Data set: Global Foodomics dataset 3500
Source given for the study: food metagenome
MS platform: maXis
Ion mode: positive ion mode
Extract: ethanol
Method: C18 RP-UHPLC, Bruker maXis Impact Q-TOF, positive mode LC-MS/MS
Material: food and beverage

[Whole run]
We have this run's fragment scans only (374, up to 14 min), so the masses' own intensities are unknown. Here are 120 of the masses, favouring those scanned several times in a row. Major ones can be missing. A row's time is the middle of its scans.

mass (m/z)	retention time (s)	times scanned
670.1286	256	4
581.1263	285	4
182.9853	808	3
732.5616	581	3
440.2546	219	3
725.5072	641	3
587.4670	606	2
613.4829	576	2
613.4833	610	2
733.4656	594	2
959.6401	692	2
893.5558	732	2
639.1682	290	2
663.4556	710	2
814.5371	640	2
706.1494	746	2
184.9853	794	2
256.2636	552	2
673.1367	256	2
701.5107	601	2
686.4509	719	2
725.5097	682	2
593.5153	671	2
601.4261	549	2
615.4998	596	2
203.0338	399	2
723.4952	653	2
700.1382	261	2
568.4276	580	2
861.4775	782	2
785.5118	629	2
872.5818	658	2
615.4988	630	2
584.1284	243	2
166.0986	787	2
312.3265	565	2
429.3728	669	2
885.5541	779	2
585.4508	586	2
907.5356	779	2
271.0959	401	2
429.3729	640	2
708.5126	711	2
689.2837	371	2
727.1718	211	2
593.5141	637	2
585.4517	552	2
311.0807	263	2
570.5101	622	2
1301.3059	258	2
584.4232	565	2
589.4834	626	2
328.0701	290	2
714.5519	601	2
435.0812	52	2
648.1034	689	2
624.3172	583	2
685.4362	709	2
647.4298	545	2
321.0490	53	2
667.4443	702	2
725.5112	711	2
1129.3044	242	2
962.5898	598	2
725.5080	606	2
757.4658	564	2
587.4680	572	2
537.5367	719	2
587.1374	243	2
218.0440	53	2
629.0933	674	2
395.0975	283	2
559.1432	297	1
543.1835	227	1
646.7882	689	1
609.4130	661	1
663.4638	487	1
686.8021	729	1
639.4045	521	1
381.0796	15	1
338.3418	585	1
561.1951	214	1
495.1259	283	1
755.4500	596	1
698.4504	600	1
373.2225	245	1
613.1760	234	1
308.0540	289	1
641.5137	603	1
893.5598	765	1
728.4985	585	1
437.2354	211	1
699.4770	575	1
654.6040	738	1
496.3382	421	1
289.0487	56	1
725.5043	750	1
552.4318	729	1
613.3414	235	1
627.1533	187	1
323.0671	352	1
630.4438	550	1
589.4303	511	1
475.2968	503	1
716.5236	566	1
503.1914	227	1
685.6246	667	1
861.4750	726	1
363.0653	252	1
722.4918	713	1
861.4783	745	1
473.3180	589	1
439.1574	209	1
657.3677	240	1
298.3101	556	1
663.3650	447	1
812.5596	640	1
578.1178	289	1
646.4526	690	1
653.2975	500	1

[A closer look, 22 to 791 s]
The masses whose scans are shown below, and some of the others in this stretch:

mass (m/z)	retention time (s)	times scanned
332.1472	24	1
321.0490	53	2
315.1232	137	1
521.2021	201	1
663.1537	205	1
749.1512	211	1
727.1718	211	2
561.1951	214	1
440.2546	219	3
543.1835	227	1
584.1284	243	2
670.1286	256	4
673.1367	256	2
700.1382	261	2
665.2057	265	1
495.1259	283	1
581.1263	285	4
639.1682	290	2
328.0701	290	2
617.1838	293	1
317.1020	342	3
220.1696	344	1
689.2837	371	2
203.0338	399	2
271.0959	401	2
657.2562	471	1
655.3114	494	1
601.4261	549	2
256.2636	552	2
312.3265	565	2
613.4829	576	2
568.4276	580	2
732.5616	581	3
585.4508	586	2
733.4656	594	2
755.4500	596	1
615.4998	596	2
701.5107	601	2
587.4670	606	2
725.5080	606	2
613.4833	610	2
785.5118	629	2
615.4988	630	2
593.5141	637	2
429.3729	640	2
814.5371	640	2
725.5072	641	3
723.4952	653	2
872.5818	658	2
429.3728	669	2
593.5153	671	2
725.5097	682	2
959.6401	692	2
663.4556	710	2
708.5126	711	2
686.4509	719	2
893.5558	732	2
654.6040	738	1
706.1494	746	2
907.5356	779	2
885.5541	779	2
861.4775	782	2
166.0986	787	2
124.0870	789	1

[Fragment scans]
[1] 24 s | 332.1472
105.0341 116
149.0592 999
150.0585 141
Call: Likely Diethylene glycol dibenzoate, O=C(OCCOCCOC(=O)c1ccccc1)c1ccccc1 or a close isomer (C18H18O5, [M+NH4]+).
Peak assignments:
- m/z 149.0592 C9H9O2+ (loss of C9H13NO3)
- m/z 105.0341 C7H5O+
Candidates for C18H18O5 [M+NH4]+, with the chance of each:
- Diethylene glycol dibenzoate, O=C(OCCOCCOC(=O)c1ccccc1)c1ccccc1: 49%
- none of these: 51%

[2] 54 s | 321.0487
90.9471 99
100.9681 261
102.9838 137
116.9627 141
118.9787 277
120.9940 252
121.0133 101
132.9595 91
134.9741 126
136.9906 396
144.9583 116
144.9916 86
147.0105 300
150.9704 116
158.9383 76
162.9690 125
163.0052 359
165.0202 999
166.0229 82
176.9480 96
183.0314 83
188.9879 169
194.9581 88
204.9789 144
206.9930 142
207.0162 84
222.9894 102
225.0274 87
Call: Likely iron adduct ion: FeC8H17N4O6+.

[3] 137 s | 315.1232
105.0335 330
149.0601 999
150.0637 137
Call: Likely Diethylene glycol dibenzoate, O=C(OCCOCCOC(=O)c1ccccc1)c1ccccc1 or a close isomer (C18H18O5, [M+H]+).
Peak assignments:
- m/z 149.0601 C9H9O2+ (loss of C9H10O3)
- m/z 105.0335 C7H5O+
Candidates for C18H18O5 [M+H]+, with the chance of each:
- Diethylene glycol dibenzoate, O=C(OCCOCCOC(=O)c1ccccc1)c1ccccc1: 44%
- none of these: 56%

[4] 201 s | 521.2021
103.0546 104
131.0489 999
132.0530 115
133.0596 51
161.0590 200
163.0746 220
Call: The ion is C26H33O11+. A better scan would help confirm this.
Peak assignments:
- m/z 163.0746 C10H11O2+
- m/z 161.0590 C10H9O2+
- m/z 131.0489 C9H7O+
- m/z 103.0546 C8H7+

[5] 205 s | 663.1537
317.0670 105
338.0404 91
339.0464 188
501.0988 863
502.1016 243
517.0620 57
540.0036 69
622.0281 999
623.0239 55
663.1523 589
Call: The ion is C28H32NaO17+.

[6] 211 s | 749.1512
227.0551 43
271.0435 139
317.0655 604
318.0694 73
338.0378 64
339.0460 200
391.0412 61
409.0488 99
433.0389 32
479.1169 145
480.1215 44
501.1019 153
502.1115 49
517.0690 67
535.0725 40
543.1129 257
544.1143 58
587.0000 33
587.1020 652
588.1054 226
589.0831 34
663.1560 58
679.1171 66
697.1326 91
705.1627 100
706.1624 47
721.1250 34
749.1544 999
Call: Ion formula probably C31H34NaO20+.
Peak assignments:
- m/z 749.1544 C31H34NaO20+ (precursor)
- m/z 721.1250 C29H30NaO20+ (loss of C2H4)
- m/z 705.1627 C30H34NaO18+ (loss of CO2)
- m/z 679.1171 C29H27O19+
- m/z 587.1020 C25H24NaO15+ (loss of C6H10O5)
- m/z 517.0690 C16H21O19+
- m/z 317.0655 C16H13O7+
- m/z 271.0435 C9H12NaO8+
- m/z 227.0551 C10H11O6+

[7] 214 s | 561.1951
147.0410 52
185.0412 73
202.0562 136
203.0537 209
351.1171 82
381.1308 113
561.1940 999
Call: Tentatively COc1cc(C(OC2OC(CO)C(O)C(O)C2O)C(CO)Oc2ccc(C=CCO)cc2OC)ccc1O or a related isomer (C26H34O12, [M+Na]+).
Peak assignments:
- m/z 561.1940 C26H34NaO12+ (precursor)
- m/z 381.1308 C20H22NaO6+ (loss of C6H12O6)
- m/z 203.0537 C6H12NaO6+
- m/z 147.0410 C7H8NaO2+
Candidates for C26H34O12 [M+Na]+, with the chance of each:
- COc1cc(C(OC2OC(CO)C(O)C(O)C2O)C(CO)Oc2ccc(C=CCO)cc2OC)ccc1O: 23%
- COc1ccc(C(OC2OC(CO)C(O)C(O)C2O)C(CO)Oc2ccc(C=CCO)cc2OC)cc1O: 10%
- Citrusin A, COc1cc(C=CCO)ccc1OC(CO)C(O)c1ccc(OC2OC(CO)C(O)C(O)C2O)c(OC)c1: 6%
- COc1cc(C(O)C(COC2OC(CO)C(O)C(O)C2O)Oc2ccc(C=CCO)cc2OC)ccc1O: 5%
- none of these: 56%

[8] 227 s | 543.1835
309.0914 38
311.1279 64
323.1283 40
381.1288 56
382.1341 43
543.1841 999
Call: The ion is C26H32NaO11+. A better scan would help confirm this.

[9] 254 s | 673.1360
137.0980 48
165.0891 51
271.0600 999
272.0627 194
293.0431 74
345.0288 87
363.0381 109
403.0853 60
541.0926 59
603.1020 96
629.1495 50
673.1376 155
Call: Ion formula probably C29H30NaO17+.
Peak assignments:
- m/z 673.1376 C29H30NaO17+ (precursor)
- m/z 629.1495 C28H30NaO15+ (loss of CO2)
- m/z 403.0853 C14H20NaO12+
- m/z 293.0431 C15H10NaO5+
- m/z 271.0600 C15H11O5+
- m/z 165.0891 C8H14NaO2+

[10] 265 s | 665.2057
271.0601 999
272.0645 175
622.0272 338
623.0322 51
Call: Ion formula probably C31H37O16+.
Peak assignments:
- m/z 271.0601 C15H11O5+

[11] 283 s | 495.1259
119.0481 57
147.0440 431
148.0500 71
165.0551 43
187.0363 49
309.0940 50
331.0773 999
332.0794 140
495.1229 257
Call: The ion is C24H24NaO10+.

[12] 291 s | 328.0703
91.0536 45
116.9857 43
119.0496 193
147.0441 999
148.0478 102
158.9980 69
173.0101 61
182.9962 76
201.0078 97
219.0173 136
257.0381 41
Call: Likely calcium adduct ion: CaC13H17N2O4Na+.

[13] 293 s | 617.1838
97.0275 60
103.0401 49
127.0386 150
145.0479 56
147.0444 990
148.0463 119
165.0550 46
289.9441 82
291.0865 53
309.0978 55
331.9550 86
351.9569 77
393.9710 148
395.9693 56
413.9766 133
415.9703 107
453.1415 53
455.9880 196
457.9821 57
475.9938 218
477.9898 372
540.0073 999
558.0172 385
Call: Ion formula probably C30H33O14+. Another ion of the same compound would help confirm this. Some main peaks are unassigned, so the spectrum may be mixed.

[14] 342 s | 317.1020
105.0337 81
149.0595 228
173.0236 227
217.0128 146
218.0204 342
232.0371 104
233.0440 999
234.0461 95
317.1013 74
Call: Tentatively Byakangelicol, COc1c2ccoc2c(OCC2OC2(C)C)c2oc(=O)ccc12 or a related isomer (C17H16O6, [M+H]+). Likely class: Coumarins and derivatives.
Peak assignments:
- m/z 317.1013 C17H17O6+ (precursor)
- m/z 233.0440 C12H9O5+ (loss of C5H8O)
- m/z 232.0371 C12H8O5+•
- m/z 218.0204 C11H6O5+•
- m/z 149.0595 C9H9O2+ (loss of C8H8O4)
- m/z 105.0337 C7H5O+
Candidates for C17H16O6 [M+H]+, with the chance of each:
- Byakangelicol, COc1c2ccoc2c(OCC2OC2(C)C)c2oc(=O)ccc12: 14%
- Isobyakangelicol, COc1c2ccoc2c(OCC(=O)C(C)C)c2oc(=O)ccc12: 10%
- Apaensin, C=C(C)C(O)COc1c2ccoc2c(OC)c2oc(=O)ccc12: 5%
- none of these: 71%

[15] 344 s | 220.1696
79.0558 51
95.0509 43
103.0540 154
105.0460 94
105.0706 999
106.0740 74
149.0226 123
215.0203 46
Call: The ion is C14H22NO+. A better scan would help confirm this.
Peak assignments:
- m/z 105.0706 C8H9+ (loss of C6H13NO)
- m/z 103.0540 C8H7+ (loss of C6H15NO)

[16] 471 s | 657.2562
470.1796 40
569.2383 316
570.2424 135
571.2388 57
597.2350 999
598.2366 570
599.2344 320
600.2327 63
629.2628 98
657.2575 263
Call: Ion formula probably C35H37N4O9+. Another ion of the same compound would help confirm this.
Peak assignments:
- m/z 657.2575 C35H37N4O9+ (precursor)
- m/z 629.2628 C34H37N4O8+ (loss of CO)
- m/z 600.2327 C33H34N3O8+ (loss of C2H3NO)
- m/z 597.2350 C33H33N4O7+ (loss of C2H4O2)
- m/z 569.2383 C32H33N4O6+ (loss of C3H4O3)

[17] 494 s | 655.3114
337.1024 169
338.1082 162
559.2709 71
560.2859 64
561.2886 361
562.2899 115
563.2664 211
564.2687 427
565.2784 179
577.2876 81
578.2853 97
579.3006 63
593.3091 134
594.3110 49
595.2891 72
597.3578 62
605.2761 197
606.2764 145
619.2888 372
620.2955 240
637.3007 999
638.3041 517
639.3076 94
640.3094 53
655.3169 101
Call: Likely formula C37H42N4O7 ([M+H]+, ion C37H43N4O7+). A better scan would help confirm this.
Peak assignments:
- m/z 655.3169 C37H43N4O7+ (precursor)
- m/z 637.3007 C37H41N4O6+ (loss of H2O)
- m/z 619.2888 C37H39N4O5+ (loss of 2 H2O)
- m/z 605.2761 C36H37N4O5+
- m/z 595.2891 C35H39N4O5+ (loss of C2H4O2)
- m/z 578.2853 C32H40N3O7+ (loss of C5H3N)
- m/z 565.2784 C31H39N3O7+•
- m/z 564.2687 C31H38N3O7+ (loss of C6H5N)
- m/z 563.2664 C34H35N4O4+ (loss of C3H8O3)
- m/z 561.2886 C35H37N4O3+ (loss of C2H6O4)
- m/z 338.1082 C27H14+•

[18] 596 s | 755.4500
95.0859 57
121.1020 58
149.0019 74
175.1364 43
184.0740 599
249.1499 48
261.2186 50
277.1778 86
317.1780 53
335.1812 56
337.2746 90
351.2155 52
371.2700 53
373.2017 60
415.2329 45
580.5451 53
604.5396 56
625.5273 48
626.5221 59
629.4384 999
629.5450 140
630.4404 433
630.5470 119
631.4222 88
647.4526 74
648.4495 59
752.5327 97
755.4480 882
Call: Small ions: 121.1020 C9H13+, 95.0859 C7H11+. No formula scored well. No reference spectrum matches.

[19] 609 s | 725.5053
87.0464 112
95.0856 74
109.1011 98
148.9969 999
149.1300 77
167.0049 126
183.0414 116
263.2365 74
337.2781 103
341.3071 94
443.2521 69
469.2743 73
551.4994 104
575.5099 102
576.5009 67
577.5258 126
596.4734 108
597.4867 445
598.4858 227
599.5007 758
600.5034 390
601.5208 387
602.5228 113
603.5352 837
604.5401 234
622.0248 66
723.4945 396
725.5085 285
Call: Small ions: 109.1011 C8H13+, 95.0856 C7H11+. No formula scored well. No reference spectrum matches.

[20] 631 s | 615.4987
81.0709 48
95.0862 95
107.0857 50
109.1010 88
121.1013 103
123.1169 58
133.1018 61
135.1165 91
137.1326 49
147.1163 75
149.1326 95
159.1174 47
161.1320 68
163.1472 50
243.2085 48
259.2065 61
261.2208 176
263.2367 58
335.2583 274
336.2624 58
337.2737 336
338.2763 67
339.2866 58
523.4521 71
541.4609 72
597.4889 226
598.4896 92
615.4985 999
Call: The ion is C39H67O5+. Likely class: Glycerolipids.
Peak assignments:
- m/z 615.4985 C39H67O5+ (precursor)
- m/z 597.4889 C39H65O4+ (loss of H2O)
- m/z 541.4609 C36H61O3+ (loss of C3H6O2)
- m/z 523.4521 C36H59O2+ (loss of C3H8O3)
- m/z 337.2737 C21H37O3+
- m/z 335.2583 C21H35O3+
- m/z 263.2367 C18H31O+
- m/z 261.2208 C18H29O+
- m/z 259.2065 C18H27O+
- m/z 161.1320 C12H17+
- m/z 159.1174 C12H15+
- m/z 149.1326 C11H17+
- m/z 147.1163 C11H15+
- m/z 137.1326 C10H17+
- m/z 135.1165 C10H15+
- m/z 133.1018 C10H13+
- m/z 123.1169 C9H15+
- m/z 121.1013 C9H13+
- m/z 109.1010 C8H13+
- m/z 107.0857 C8H11+
- m/z 95.0862 C7H11+
- m/z 81.0709 C6H9+

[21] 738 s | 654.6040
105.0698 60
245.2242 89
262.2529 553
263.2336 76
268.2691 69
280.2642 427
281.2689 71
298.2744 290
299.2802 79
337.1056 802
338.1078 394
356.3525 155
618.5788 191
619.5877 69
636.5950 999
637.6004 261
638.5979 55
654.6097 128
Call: Likely formula C40H79NO5 ([M+H]+, ion C40H80NO5+). Likely class: Sphingolipids.
Peak assignments:
- m/z 654.6097 C40H80NO5+ (precursor)
- m/z 636.5950 C40H78NO4+ (loss of H2O)
- m/z 356.3525 C22H46NO2+
- m/z 298.2744 C18H36NO2+
- m/z 280.2642 C18H34NO+
- m/z 262.2529 C18H32N+
- m/z 105.0698 C8H9+

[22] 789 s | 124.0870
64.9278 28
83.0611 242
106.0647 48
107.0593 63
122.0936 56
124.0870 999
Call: The ion is C6H10N3+.
Peak assignments:
- m/z 124.0870 C6H10N3+ (precursor)
- m/z 83.0611 C4H7N2+ (loss of C2H3N)

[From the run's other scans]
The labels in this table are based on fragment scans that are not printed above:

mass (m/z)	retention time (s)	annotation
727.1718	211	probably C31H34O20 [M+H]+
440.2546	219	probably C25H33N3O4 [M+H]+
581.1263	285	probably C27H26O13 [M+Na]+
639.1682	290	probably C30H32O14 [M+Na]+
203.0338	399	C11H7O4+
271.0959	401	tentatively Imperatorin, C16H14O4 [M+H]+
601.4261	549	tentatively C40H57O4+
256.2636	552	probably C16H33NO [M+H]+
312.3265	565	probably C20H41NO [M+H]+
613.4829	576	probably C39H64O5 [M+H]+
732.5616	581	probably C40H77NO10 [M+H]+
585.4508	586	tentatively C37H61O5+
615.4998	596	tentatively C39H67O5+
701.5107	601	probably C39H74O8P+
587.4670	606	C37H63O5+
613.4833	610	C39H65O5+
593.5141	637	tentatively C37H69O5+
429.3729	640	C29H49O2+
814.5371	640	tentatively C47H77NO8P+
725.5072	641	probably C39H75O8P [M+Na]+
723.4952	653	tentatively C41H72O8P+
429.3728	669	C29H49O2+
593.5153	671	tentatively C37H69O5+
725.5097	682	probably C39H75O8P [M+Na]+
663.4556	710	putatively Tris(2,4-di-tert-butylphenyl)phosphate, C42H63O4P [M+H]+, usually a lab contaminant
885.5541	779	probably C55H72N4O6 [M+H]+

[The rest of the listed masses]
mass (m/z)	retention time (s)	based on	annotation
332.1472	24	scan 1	likely Diethylene glycol dibenzoate or an isomer, C18H18O5 [M+NH4]+, usually a lab contaminant
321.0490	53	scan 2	probably an iron adduct ion
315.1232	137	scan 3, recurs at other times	likely Diethylene glycol dibenzoate or an isomer, C18H18O5 [M+H]+, usually a lab contaminant (perhaps background, or a peak's tail)
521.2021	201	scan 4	probably C26H33O11+
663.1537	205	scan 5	probably C28H32NaO17+
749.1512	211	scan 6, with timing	probably [M+Na]+ of the molecule that gives 727.1718 (C31H34O20)
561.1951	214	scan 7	tentatively COc1cc(C(OC2OC(CO)C(O)C(O)C2O)C(CO)Oc2ccc(C=CCO)cc2OC)ccc1O or an isomer, C26H34O12 [M+Na]+
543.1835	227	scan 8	probably C26H32NaO11+
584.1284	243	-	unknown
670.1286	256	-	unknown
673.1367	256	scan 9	tentatively C29H30NaO17+
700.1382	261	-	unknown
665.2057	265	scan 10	tentatively C31H37O16+
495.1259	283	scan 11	probably C24H24NaO10+
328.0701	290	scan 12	probably a calcium adduct ion
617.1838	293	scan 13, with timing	probably [M+H]+ of the molecule that gives 639.1682 (C30H32O14)
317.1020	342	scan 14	tentatively Byakangelicol or an isomer, C17H16O6 [M+H]+
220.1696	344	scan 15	probably C14H22NO+
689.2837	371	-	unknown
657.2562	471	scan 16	tentatively C35H37N4O9+
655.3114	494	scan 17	probably C37H42N4O7 [M+H]+
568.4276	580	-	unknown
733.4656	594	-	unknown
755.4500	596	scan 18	unknown
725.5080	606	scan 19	unknown
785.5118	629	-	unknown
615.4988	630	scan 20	C39H67O5+
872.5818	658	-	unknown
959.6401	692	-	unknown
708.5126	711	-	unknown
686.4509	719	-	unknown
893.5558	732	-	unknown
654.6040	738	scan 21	probably C40H79NO5 [M+H]+
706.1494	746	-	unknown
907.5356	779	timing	probably [M+Na]+ of the molecule that gives 885.5541 (C55H72N4O6)
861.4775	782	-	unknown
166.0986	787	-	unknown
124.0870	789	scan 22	C6H10N3+

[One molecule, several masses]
- At 211 s, 2 masses probably come from one molecule, C31H34O20: 727.1718 [M+H]+ and 749.1512 [M+Na]+.
- At 290 s, 2 masses probably come from one molecule, C30H32O14: 639.1682 [M+Na]+ and 617.1838 [M+H]+.
- At 779 s, 2 masses probably come from one molecule, C55H72N4O6: 885.5541 [M+H]+ and 907.5356 [M+Na]+.